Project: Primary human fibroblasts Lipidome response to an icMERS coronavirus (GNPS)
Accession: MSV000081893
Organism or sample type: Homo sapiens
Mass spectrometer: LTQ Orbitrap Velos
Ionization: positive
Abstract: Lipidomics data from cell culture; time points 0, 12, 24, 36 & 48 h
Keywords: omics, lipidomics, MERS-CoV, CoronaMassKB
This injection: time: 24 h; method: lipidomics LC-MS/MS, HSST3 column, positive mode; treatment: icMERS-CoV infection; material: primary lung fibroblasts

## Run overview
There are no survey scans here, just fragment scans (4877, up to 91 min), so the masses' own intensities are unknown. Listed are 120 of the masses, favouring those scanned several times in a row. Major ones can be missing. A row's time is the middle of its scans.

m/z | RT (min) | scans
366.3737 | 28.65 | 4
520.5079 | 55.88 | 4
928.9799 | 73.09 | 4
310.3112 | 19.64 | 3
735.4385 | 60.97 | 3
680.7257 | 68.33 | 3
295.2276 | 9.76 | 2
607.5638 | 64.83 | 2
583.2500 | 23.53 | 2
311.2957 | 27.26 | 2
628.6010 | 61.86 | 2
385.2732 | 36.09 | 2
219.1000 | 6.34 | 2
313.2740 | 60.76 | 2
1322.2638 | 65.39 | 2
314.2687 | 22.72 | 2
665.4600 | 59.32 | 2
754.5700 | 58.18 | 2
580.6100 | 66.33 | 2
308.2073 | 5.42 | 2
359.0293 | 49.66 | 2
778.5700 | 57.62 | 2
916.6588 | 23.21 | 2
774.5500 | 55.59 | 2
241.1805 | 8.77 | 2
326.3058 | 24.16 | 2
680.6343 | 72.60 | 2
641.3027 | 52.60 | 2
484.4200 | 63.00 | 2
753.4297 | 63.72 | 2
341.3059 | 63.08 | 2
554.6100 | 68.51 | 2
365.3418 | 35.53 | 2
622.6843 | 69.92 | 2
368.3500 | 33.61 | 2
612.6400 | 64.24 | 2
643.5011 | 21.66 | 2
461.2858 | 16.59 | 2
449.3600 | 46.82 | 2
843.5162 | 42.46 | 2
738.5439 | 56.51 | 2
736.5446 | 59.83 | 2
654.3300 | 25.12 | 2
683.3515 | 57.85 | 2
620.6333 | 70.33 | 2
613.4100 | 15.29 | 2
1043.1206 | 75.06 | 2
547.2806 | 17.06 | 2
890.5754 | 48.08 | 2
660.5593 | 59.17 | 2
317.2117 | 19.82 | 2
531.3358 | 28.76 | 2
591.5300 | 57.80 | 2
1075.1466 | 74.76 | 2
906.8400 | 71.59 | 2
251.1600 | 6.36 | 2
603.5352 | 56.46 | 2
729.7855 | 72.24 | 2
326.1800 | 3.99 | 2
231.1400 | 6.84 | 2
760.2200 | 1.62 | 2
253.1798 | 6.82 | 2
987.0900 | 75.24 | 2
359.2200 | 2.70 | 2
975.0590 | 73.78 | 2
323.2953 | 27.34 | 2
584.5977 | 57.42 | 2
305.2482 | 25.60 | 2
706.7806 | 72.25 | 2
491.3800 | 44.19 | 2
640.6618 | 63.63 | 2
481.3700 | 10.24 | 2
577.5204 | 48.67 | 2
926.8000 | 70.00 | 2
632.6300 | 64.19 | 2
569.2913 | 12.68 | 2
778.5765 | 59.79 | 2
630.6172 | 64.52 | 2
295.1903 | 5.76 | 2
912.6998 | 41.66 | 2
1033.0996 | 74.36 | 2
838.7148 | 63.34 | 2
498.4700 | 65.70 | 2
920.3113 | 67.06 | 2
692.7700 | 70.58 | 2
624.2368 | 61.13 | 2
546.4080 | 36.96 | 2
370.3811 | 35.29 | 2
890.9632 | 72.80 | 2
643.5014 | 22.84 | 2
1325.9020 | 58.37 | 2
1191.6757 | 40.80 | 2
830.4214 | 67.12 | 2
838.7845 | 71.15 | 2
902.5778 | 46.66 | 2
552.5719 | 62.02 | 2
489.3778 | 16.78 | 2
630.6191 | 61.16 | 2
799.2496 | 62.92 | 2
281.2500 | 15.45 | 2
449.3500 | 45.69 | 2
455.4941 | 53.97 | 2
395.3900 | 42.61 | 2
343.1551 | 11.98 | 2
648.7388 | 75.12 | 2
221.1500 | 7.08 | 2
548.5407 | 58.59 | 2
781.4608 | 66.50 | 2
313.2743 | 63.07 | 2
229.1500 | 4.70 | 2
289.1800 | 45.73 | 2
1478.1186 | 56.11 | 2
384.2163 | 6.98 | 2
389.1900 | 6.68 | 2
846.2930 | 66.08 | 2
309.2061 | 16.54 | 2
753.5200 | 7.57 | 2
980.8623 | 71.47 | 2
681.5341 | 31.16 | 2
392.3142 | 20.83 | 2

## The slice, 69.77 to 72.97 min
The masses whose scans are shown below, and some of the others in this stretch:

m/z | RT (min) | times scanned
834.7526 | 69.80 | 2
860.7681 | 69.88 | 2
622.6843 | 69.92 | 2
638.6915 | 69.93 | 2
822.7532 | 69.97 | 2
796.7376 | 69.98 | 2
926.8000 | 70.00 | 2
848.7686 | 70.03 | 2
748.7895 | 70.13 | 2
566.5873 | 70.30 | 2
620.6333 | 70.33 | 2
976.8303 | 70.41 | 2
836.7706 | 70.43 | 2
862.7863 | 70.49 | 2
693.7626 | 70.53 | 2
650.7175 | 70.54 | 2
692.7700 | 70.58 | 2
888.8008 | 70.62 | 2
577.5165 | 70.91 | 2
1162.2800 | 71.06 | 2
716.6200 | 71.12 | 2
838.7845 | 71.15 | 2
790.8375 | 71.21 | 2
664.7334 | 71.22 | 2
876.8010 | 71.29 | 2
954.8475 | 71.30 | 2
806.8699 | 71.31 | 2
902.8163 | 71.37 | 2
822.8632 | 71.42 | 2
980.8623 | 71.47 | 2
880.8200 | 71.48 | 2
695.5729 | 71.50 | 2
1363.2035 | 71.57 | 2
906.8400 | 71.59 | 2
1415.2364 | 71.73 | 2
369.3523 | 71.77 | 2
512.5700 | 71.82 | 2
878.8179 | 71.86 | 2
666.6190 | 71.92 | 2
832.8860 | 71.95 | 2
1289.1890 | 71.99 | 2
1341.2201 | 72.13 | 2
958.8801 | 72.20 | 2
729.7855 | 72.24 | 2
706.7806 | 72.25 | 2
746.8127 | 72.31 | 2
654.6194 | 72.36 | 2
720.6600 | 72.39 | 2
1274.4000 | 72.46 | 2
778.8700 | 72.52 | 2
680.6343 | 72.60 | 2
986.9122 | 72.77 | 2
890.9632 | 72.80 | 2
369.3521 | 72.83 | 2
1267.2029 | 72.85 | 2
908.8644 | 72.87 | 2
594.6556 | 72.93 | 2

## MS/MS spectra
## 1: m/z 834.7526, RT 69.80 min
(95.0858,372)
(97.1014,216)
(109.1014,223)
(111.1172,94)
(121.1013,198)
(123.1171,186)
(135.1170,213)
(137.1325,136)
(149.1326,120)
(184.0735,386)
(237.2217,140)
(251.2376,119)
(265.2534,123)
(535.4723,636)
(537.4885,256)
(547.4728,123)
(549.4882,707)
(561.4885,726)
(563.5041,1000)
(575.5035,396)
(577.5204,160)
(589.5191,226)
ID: Lipid: TG 49:2 (C52H96O6, [M+NH4]+).
Annotated peaks:
589.5191 C38H69O4+
577.5204 C37H69O4+
575.5035 C37H67O4+
563.5041 C36H67O4+
561.4885 C36H65O4+
549.4882 C35H65O4+
547.4728 C35H63O4+
537.4885 C34H65O4+
535.4723 C34H63O4+
265.2534 C18H33O+
251.2376 C17H31O+
237.2217 C16H29O+
149.1326 C11H17+
137.1325 C10H17+
135.1170 C10H15+
123.1171 C9H15+
121.1013 C9H13+
111.1172 C8H15+
109.1014 C8H13+
97.1014 C7H13+
95.0858 C7H11+

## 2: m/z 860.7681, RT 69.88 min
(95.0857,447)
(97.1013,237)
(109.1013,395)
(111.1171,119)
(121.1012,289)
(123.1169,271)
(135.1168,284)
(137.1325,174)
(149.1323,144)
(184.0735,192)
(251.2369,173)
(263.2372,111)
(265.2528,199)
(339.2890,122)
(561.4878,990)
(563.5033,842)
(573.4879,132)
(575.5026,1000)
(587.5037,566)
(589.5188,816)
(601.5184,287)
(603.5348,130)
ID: triacylglycerol; TG 51:3; C54H98O6; [M+NH4]+.
Annotated peaks:
603.5348 C39H71O4+
601.5184 C39H69O4+
589.5188 C38H69O4+
587.5037 C38H67O4+
575.5026 C37H67O4+
573.4879 C37H65O4+
563.5033 C36H67O4+
561.4878 C36H65O4+
339.2890 C21H39O3+
265.2528 C18H33O+
263.2372 C18H31O+
251.2369 C17H31O+
149.1323 C11H17+
137.1325 C10H17+
135.1168 C10H15+
123.1169 C9H15+
121.1012 C9H13+
111.1171 C8H15+
109.1013 C8H13+
97.1013 C7H13+
95.0857 C7H11+

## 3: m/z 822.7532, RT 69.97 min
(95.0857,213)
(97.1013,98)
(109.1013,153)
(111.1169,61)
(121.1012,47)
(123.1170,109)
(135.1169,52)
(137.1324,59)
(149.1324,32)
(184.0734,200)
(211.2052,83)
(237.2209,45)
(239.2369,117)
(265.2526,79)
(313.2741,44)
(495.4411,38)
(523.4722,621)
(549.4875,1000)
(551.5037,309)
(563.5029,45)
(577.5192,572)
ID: triacylglycerol; TG 48:1; C51H96O6; [M+NH4]+.
Annotated peaks:
577.5192 C37H69O4+
563.5029 C36H67O4+
551.5037 C35H67O4+
549.4875 C35H65O4+
523.4722 C33H63O4+
313.2741 C19H37O3+
265.2526 C18H33O+
239.2369 C16H31O+
237.2209 C16H29O+
211.2052 C14H27O+
137.1324 C10H17+
135.1169 C10H15+
123.1170 C9H15+
121.1012 C9H13+
111.1169 C8H15+
109.1013 C8H13+
97.1013 C7H13+
95.0857 C7H11+

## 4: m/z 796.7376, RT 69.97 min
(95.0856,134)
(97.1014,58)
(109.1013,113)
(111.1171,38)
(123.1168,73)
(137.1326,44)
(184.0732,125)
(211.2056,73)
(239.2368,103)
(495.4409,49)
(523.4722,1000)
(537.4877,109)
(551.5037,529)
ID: triacylglycerol; TG 46:0; C49H94O6; [M+NH4]+.
Annotated peaks:
551.5037 C35H67O4+
537.4877 C34H65O4+
523.4722 C33H63O4+
495.4409 C31H59O4+
239.2368 C16H31O+
211.2056 C14H27O+
137.1326 C10H17+
123.1168 C9H15+
109.1013 C8H13+
97.1014 C7H13+
95.0856 C7H11+

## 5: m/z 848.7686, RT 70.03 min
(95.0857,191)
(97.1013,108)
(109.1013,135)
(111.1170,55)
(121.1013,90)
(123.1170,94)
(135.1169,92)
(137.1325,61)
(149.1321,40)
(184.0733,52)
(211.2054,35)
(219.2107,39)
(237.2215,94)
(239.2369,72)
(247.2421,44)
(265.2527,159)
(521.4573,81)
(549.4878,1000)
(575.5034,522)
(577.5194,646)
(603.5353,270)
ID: [M+NH4]+ of TG 50:2, C53H98O6 (rule-based lipid annotation).
Annotated peaks:
603.5353 C39H71O4+
577.5194 C37H69O4+
575.5034 C37H67O4+
549.4878 C35H65O4+
521.4573 C33H61O4+
265.2527 C18H33O+
247.2421 C18H31+
239.2369 C16H31O+
237.2215 C16H29O+
137.1325 C10H17+
135.1169 C10H15+
123.1170 C9H15+
121.1013 C9H13+
111.1170 C8H15+
109.1013 C8H13+
97.1013 C7H13+
95.0857 C7H11+

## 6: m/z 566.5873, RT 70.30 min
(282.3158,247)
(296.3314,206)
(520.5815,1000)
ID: Likely formula C37H75NO2 ([M+H]+, ion C37H76NO2+). Estimated probability 0.96.
Chance of each structure for C37H75NO2 [M+H]+:
CCCCCCCCCCCCCCCCCCNC(CCCCCCCCCCCCCCCCC)C(=O)O (in silico): 9%
CCCCCCCCCCCCCCCCCCC(NCCCCCCCCCCCCCCCCC)C(=O)O (in silico): 6%
CCCCCCCCCCCCCCCCCCCC(NCCCCCCCCCCCCCCCC)C(=O)O (in silico): 3%
other: 82%
Annotated peaks:
520.5815 C36H74N+ loss of CH2O2
296.3314 C20H42N+
282.3158 C19H40N+

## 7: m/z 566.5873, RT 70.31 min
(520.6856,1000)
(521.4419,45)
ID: Ion formula probably C37H76NO2+. Much of the strong signal is not assigned to this ion.

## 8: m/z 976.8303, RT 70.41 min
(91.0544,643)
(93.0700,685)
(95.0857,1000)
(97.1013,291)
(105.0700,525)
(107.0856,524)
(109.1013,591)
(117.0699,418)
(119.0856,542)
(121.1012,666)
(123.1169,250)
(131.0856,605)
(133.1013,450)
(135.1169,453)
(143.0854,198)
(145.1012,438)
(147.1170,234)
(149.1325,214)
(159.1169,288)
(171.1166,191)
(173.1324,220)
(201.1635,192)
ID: Ion formula probably C63H110NO6+.
Annotated peaks:
201.1635 C15H21+
173.1324 C13H17+
171.1166 C13H15+
159.1169 C12H15+
149.1325 C11H17+
147.1170 C11H15+
145.1012 C11H13+
143.0854 C11H11+
135.1169 C10H15+
133.1013 C10H13+
131.0856 C10H11+
123.1169 C9H15+
121.1012 C9H13+
119.0856 C9H11+
117.0699 C9H9+
109.1013 C8H13+
107.0856 C8H11+
105.0700 C8H9+
97.1013 C7H13+
95.0857 C7H11+
93.0700 C7H9+
91.0544 C7H7+

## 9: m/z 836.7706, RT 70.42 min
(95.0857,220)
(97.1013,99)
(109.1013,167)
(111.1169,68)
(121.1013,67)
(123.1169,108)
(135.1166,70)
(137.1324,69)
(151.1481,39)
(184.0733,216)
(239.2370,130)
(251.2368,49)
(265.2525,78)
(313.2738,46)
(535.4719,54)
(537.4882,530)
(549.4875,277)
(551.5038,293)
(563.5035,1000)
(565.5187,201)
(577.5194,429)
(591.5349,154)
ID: triacylglycerol; TG 49:1; C52H98O6; [M+NH4]+.
Annotated peaks:
591.5349 C38H71O4+
577.5194 C37H69O4+
565.5187 C36H69O4+
563.5035 C36H67O4+
551.5038 C35H67O4+
549.4875 C35H65O4+
537.4882 C34H65O4+
535.4719 C34H63O4+
313.2738 C19H37O3+
265.2525 C18H33O+
251.2368 C17H31O+
239.2370 C16H31O+
137.1324 C10H17+
135.1166 C10H15+
123.1169 C9H15+
121.1013 C9H13+
111.1169 C8H15+
109.1013 C8H13+
97.1013 C7H13+
95.0857 C7H11+

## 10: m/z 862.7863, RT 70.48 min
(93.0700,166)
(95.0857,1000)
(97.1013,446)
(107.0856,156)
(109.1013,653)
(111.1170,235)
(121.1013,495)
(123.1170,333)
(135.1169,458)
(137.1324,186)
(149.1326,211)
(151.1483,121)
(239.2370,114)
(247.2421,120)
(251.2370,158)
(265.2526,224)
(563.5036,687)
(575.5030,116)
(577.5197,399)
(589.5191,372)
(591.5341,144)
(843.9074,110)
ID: triacylglycerol; TG 51:2; C54H100O6; [M+NH4]+.
Annotated peaks:
591.5341 C38H71O4+
589.5191 C38H69O4+
577.5197 C37H69O4+
575.5030 C37H67O4+
563.5036 C36H67O4+
265.2526 C18H33O+
251.2370 C17H31O+
247.2421 C18H31+
239.2370 C16H31O+
151.1483 C11H19+
149.1326 C11H17+
137.1324 C10H17+
135.1169 C10H15+
123.1170 C9H15+
121.1013 C9H13+
111.1170 C8H15+
109.1013 C8H13+
107.0856 C8H11+
97.1013 C7H13+
95.0857 C7H11+
93.0700 C7H9+

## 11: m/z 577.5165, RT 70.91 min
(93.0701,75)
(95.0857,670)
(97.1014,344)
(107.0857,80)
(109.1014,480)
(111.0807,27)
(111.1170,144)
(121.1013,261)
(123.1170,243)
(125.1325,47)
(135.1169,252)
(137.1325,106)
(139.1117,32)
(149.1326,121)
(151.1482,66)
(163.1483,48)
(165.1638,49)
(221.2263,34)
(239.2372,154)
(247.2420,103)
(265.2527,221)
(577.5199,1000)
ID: Ion formula C37H69O4+; adduct and structure open. Estimated probability 1.00. Likely class: Glycerolipids.
Annotated peaks:
577.5199 C37H69O4+ (precursor)
265.2527 C18H33O+
247.2420 C18H31+
239.2372 C16H31O+
221.2263 C16H29+
165.1638 C12H21+
163.1483 C12H19+
151.1482 C11H19+
149.1326 C11H17+
139.1117 C9H15O+
137.1325 C10H17+
135.1169 C10H15+
125.1325 C9H17+
123.1170 C9H15+
121.1013 C9H13+
111.1170 C8H15+
111.0807 C7H11O+
109.1014 C8H13+
107.0857 C8H11+
97.1014 C7H13+
95.0857 C7H11+
93.0701 C7H9+

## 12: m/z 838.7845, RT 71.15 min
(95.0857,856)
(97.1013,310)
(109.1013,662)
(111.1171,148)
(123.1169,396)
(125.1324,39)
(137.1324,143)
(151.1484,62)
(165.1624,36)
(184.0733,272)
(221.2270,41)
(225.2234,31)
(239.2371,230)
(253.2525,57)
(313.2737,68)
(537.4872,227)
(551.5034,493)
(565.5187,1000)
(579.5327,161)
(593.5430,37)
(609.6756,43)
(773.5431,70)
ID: Lipid: TG 49:0 (C52H100O6, [M+NH4]+).
Annotated peaks:
579.5327 C37H71O4+
565.5187 C36H69O4+
551.5034 C35H67O4+
537.4872 C34H65O4+
313.2737 C19H37O3+
253.2525 C17H33O+
239.2371 C16H31O+
221.2270 C16H29+
151.1484 C11H19+
137.1324 C10H17+
123.1169 C9H15+
111.1171 C8H15+
109.1013 C8H13+
97.1013 C7H13+
95.0857 C7H11+

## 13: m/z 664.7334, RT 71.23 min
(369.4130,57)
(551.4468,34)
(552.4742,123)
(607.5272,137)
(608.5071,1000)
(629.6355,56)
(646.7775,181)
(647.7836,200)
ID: Likely inorganic or metal-containing ion. Estimated probability 0.80.

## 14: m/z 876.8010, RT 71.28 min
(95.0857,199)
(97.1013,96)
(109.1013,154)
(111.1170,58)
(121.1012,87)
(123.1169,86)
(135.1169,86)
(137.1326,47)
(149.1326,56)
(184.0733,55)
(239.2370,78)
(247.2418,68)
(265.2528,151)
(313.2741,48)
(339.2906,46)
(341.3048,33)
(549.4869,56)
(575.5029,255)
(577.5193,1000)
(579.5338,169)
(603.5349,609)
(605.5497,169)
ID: [M+NH4]+ of TG 52:2, C55H102O6 (rule-based lipid annotation).
Annotated peaks:
605.5497 C39H73O4+
603.5349 C39H71O4+
579.5338 C37H71O4+
577.5193 C37H69O4+
575.5029 C37H67O4+
549.4869 C35H65O4+
339.2906 C21H39O3+
313.2741 C19H37O3+
265.2528 C18H33O+
247.2418 C18H31+
239.2370 C16H31O+
149.1326 C11H17+
137.1326 C10H17+
135.1169 C10H15+
123.1169 C9H15+
121.1012 C9H13+
111.1170 C8H15+
109.1013 C8H13+
97.1013 C7H13+
95.0857 C7H11+

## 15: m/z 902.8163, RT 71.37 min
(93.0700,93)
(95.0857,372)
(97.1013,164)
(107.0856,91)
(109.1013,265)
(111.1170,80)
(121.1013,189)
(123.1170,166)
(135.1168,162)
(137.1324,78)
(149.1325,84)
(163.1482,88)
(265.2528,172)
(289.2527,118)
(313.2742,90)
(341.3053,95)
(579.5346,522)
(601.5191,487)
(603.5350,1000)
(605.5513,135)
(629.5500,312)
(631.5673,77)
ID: triacylglycerol; TG 54:3; C57H104O6; [M+NH4]+.
Annotated peaks:
631.5673 C41H75O4+
629.5500 C41H73O4+
605.5513 C39H73O4+
603.5350 C39H71O4+
601.5191 C39H69O4+
579.5346 C37H71O4+
341.3053 C21H41O3+
313.2742 C19H37O3+
289.2527 C20H33O+
265.2528 C18H33O+
163.1482 C12H19+
149.1325 C11H17+
137.1324 C10H17+
135.1168 C10H15+
123.1170 C9H15+
121.1013 C9H13+
111.1170 C8H15+
109.1013 C8H13+
107.0856 C8H11+
97.1013 C7H13+
95.0857 C7H11+
93.0700 C7H9+

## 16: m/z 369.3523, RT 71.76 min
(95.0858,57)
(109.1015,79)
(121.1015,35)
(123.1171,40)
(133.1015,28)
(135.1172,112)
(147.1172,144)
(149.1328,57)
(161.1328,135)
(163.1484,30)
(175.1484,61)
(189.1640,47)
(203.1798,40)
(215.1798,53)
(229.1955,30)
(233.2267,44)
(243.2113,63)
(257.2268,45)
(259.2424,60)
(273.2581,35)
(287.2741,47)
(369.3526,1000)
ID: Ion formula C27H45+; adduct and structure open. Estimated probability 1.00.
Annotated peaks:
369.3526 C27H45+ (precursor)
287.2741 C21H35+ loss of C6H10
273.2581 C20H33+ loss of C7H12
259.2424 C19H31+
257.2268 C19H29+
243.2113 C18H27+
233.2267 C17H29+
229.1955 C17H25+
215.1798 C16H23+
203.1798 C15H23+
189.1640 C14H21+
175.1484 C13H19+
163.1484 C12H19+
161.1328 C12H17+
149.1328 C11H17+
147.1172 C11H15+
135.1172 C10H15+
133.1015 C10H13+
123.1171 C9H15+
121.1015 C9H13+
109.1015 C8H13+
95.0858 C7H11+

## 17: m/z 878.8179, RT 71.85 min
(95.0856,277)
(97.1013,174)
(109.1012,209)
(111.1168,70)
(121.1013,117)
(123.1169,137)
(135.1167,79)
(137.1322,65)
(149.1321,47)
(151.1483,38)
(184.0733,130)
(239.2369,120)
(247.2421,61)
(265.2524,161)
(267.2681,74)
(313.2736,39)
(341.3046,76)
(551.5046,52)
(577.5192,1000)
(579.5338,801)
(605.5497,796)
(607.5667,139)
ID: Lipid: TG 52:1 (C55H104O6, [M+NH4]+).
Annotated peaks:
607.5667 C39H75O4+
605.5497 C39H73O4+
579.5338 C37H71O4+
577.5192 C37H69O4+
551.5046 C35H67O4+
341.3046 C21H41O3+
267.2681 C18H35O+
265.2524 C18H33O+
247.2421 C18H31+
239.2369 C16H31O+
149.1321 C11H17+
137.1322 C10H17+
135.1167 C10H15+
123.1169 C9H15+
121.1013 C9H13+
111.1168 C8H15+
109.1012 C8H13+
97.1013 C7H13+
95.0856 C7H11+

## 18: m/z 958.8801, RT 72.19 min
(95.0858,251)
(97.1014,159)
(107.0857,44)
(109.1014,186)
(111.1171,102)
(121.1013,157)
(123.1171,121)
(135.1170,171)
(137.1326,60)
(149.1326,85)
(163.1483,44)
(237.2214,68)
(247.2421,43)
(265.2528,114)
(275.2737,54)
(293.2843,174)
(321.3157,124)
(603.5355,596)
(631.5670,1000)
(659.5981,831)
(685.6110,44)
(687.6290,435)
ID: [M+NH4]+ of TG 58:3, C61H112O6 (rule-based lipid annotation).
Annotated peaks:
687.6290 C45H83O4+
685.6110 C45H81O4+
659.5981 C43H79O4+
631.5670 C41H75O4+
603.5355 C39H71O4+
321.3157 C22H41O+
293.2843 C20H37O+
275.2737 C20H35+
265.2528 C18H33O+
247.2421 C18H31+
237.2214 C16H29O+
163.1483 C12H19+
149.1326 C11H17+
137.1326 C10H17+
135.1170 C10H15+
123.1171 C9H15+
121.1013 C9H13+
111.1171 C8H15+
109.1014 C8H13+
107.0857 C8H11+
97.1014 C7H13+
95.0858 C7H11+

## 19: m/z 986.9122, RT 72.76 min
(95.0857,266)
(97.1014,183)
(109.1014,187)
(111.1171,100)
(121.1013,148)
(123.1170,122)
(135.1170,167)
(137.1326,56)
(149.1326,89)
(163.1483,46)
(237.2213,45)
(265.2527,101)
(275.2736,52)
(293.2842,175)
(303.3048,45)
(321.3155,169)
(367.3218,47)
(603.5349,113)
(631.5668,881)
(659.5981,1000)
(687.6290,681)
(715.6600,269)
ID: Lipid: TG 60:3 (C63H116O6, [M+NH4]+).
Annotated peaks:
715.6600 C47H87O4+
687.6290 C45H83O4+
659.5981 C43H79O4+
631.5668 C41H75O4+
603.5349 C39H71O4+
367.3218 C23H43O3+
321.3155 C22H41O+
303.3048 C22H39+
293.2842 C20H37O+
275.2736 C20H35+
265.2527 C18H33O+
237.2213 C16H29O+
163.1483 C12H19+
149.1326 C11H17+
137.1326 C10H17+
135.1170 C10H15+
123.1170 C9H15+
121.1013 C9H13+
111.1171 C8H15+
109.1014 C8H13+
97.1014 C7H13+
95.0857 C7H11+

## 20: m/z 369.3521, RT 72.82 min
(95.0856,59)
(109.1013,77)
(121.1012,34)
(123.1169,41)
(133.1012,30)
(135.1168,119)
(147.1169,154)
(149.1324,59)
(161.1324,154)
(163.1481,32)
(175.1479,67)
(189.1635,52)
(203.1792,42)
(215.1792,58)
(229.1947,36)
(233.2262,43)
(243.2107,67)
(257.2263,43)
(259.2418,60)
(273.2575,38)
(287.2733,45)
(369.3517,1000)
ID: Ion formula C27H45+; adduct and structure open. Estimated probability 1.00.
Annotated peaks:
369.3517 C27H45+ (precursor)
287.2733 C21H35+ loss of C6H10
273.2575 C20H33+ loss of C7H12
259.2418 C19H31+
257.2263 C19H29+
243.2107 C18H27+
233.2262 C17H29+
229.1947 C17H25+
215.1792 C16H23+
203.1792 C15H23+
189.1635 C14H21+
175.1479 C13H19+
163.1481 C12H19+
161.1324 C12H17+
149.1324 C11H17+
147.1169 C11H15+
135.1168 C10H15+
133.1012 C10H13+
123.1169 C9H15+
121.1012 C9H13+
109.1013 C8H13+
95.0856 C7H11+

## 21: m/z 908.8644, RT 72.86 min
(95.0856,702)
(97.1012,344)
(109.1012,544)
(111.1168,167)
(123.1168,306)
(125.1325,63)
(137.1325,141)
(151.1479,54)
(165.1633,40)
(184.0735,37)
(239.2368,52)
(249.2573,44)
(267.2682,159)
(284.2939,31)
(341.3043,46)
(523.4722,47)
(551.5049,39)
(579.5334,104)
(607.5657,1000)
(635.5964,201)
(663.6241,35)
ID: Lipid: TG 54:0 (C57H110O6, [M+NH4]+).
Annotated peaks:
635.5964 C41H79O4+
607.5657 C39H75O4+
579.5334 C37H71O4+
523.4722 C33H63O4+
341.3043 C21H41O3+
267.2682 C18H35O+
249.2573 C18H33+
239.2368 C16H31O+
165.1633 C12H21+
151.1479 C11H19+
137.1325 C10H17+
125.1325 C9H17+
123.1168 C9H15+
111.1168 C8H15+
109.1012 C8H13+
97.1012 C7H13+
95.0856 C7H11+

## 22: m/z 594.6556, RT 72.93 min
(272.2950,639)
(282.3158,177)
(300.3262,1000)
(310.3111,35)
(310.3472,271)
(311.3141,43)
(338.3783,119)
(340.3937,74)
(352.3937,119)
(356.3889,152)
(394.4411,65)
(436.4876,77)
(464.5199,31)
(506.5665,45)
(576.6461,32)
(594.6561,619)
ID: Ion formula C40H84NO+; adduct and structure open. Estimated probability 0.97.
Annotated peaks:
594.6561 C40H84NO+ (precursor)
506.5665 C35H72N+ loss of C5H12O
436.4876 C30H62N+
394.4411 C27H56N+
356.3889 C23H50NO+
352.3937 C24H50N+
340.3937 C23H50N+
338.3783 C23H48N+
310.3472 C21H44N+
300.3262 C19H42NO+
282.3158 C19H40N+
272.2950 C17H38NO+

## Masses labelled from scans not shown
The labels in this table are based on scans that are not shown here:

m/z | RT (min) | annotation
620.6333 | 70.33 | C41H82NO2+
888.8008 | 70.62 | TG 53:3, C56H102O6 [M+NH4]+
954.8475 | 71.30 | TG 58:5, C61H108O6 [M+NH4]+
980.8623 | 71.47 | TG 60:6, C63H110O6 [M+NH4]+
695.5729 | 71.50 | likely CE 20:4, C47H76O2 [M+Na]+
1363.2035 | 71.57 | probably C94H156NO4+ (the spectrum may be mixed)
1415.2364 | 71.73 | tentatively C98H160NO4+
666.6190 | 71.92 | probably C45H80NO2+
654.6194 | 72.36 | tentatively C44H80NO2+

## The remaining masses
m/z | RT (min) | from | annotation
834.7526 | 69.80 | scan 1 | TG 49:2, C52H96O6 [M+NH4]+
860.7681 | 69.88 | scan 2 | TG 51:3, C54H98O6 [M+NH4]+
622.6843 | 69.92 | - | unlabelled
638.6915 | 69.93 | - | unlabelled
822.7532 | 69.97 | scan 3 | TG 48:1, C51H96O6 [M+NH4]+
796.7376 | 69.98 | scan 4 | TG 46:0, C49H94O6 [M+NH4]+
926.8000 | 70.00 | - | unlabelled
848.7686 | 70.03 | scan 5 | TG 50:2, C53H98O6 [M+NH4]+
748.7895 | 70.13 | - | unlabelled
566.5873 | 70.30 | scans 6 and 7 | probably C37H75NO2 [M+H]+
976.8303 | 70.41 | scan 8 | tentatively C63H110NO6+
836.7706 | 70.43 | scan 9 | TG 49:1, C52H98O6 [M+NH4]+
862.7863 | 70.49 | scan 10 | TG 51:2, C54H100O6 [M+NH4]+
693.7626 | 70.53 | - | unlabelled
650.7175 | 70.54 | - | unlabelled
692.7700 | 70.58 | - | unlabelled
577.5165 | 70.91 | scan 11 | C37H69O4+
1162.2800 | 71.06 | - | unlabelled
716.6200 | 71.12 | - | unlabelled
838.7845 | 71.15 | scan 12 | TG 49:0, C52H100O6 [M+NH4]+
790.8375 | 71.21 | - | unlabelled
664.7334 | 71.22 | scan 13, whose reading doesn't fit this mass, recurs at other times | unlabelled (perhaps background, or a peak's tail)
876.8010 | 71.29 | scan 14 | TG 52:2, C55H102O6 [M+NH4]+
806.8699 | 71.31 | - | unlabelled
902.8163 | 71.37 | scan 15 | TG 54:3, C57H104O6 [M+NH4]+
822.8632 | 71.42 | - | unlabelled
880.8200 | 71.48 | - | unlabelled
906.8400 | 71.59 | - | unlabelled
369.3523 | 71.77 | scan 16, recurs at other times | C27H45+ (perhaps background, or a peak's tail)
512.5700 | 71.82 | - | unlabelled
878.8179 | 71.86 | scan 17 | TG 52:1, C55H104O6 [M+NH4]+
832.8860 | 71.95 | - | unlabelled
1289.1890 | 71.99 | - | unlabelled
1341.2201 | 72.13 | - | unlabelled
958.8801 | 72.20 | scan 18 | TG 58:3, C61H112O6 [M+NH4]+
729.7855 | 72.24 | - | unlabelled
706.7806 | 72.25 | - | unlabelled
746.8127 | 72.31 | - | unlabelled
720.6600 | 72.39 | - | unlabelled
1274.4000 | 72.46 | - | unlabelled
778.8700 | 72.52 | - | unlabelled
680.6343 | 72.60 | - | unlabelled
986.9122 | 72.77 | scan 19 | TG 60:3, C63H116O6 [M+NH4]+
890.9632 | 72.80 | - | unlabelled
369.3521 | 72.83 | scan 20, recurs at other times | C27H45+ (perhaps background, or a peak's tail)
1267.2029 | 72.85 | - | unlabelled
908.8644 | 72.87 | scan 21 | TG 54:0, C57H110O6 [M+NH4]+
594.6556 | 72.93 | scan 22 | C40H84NO+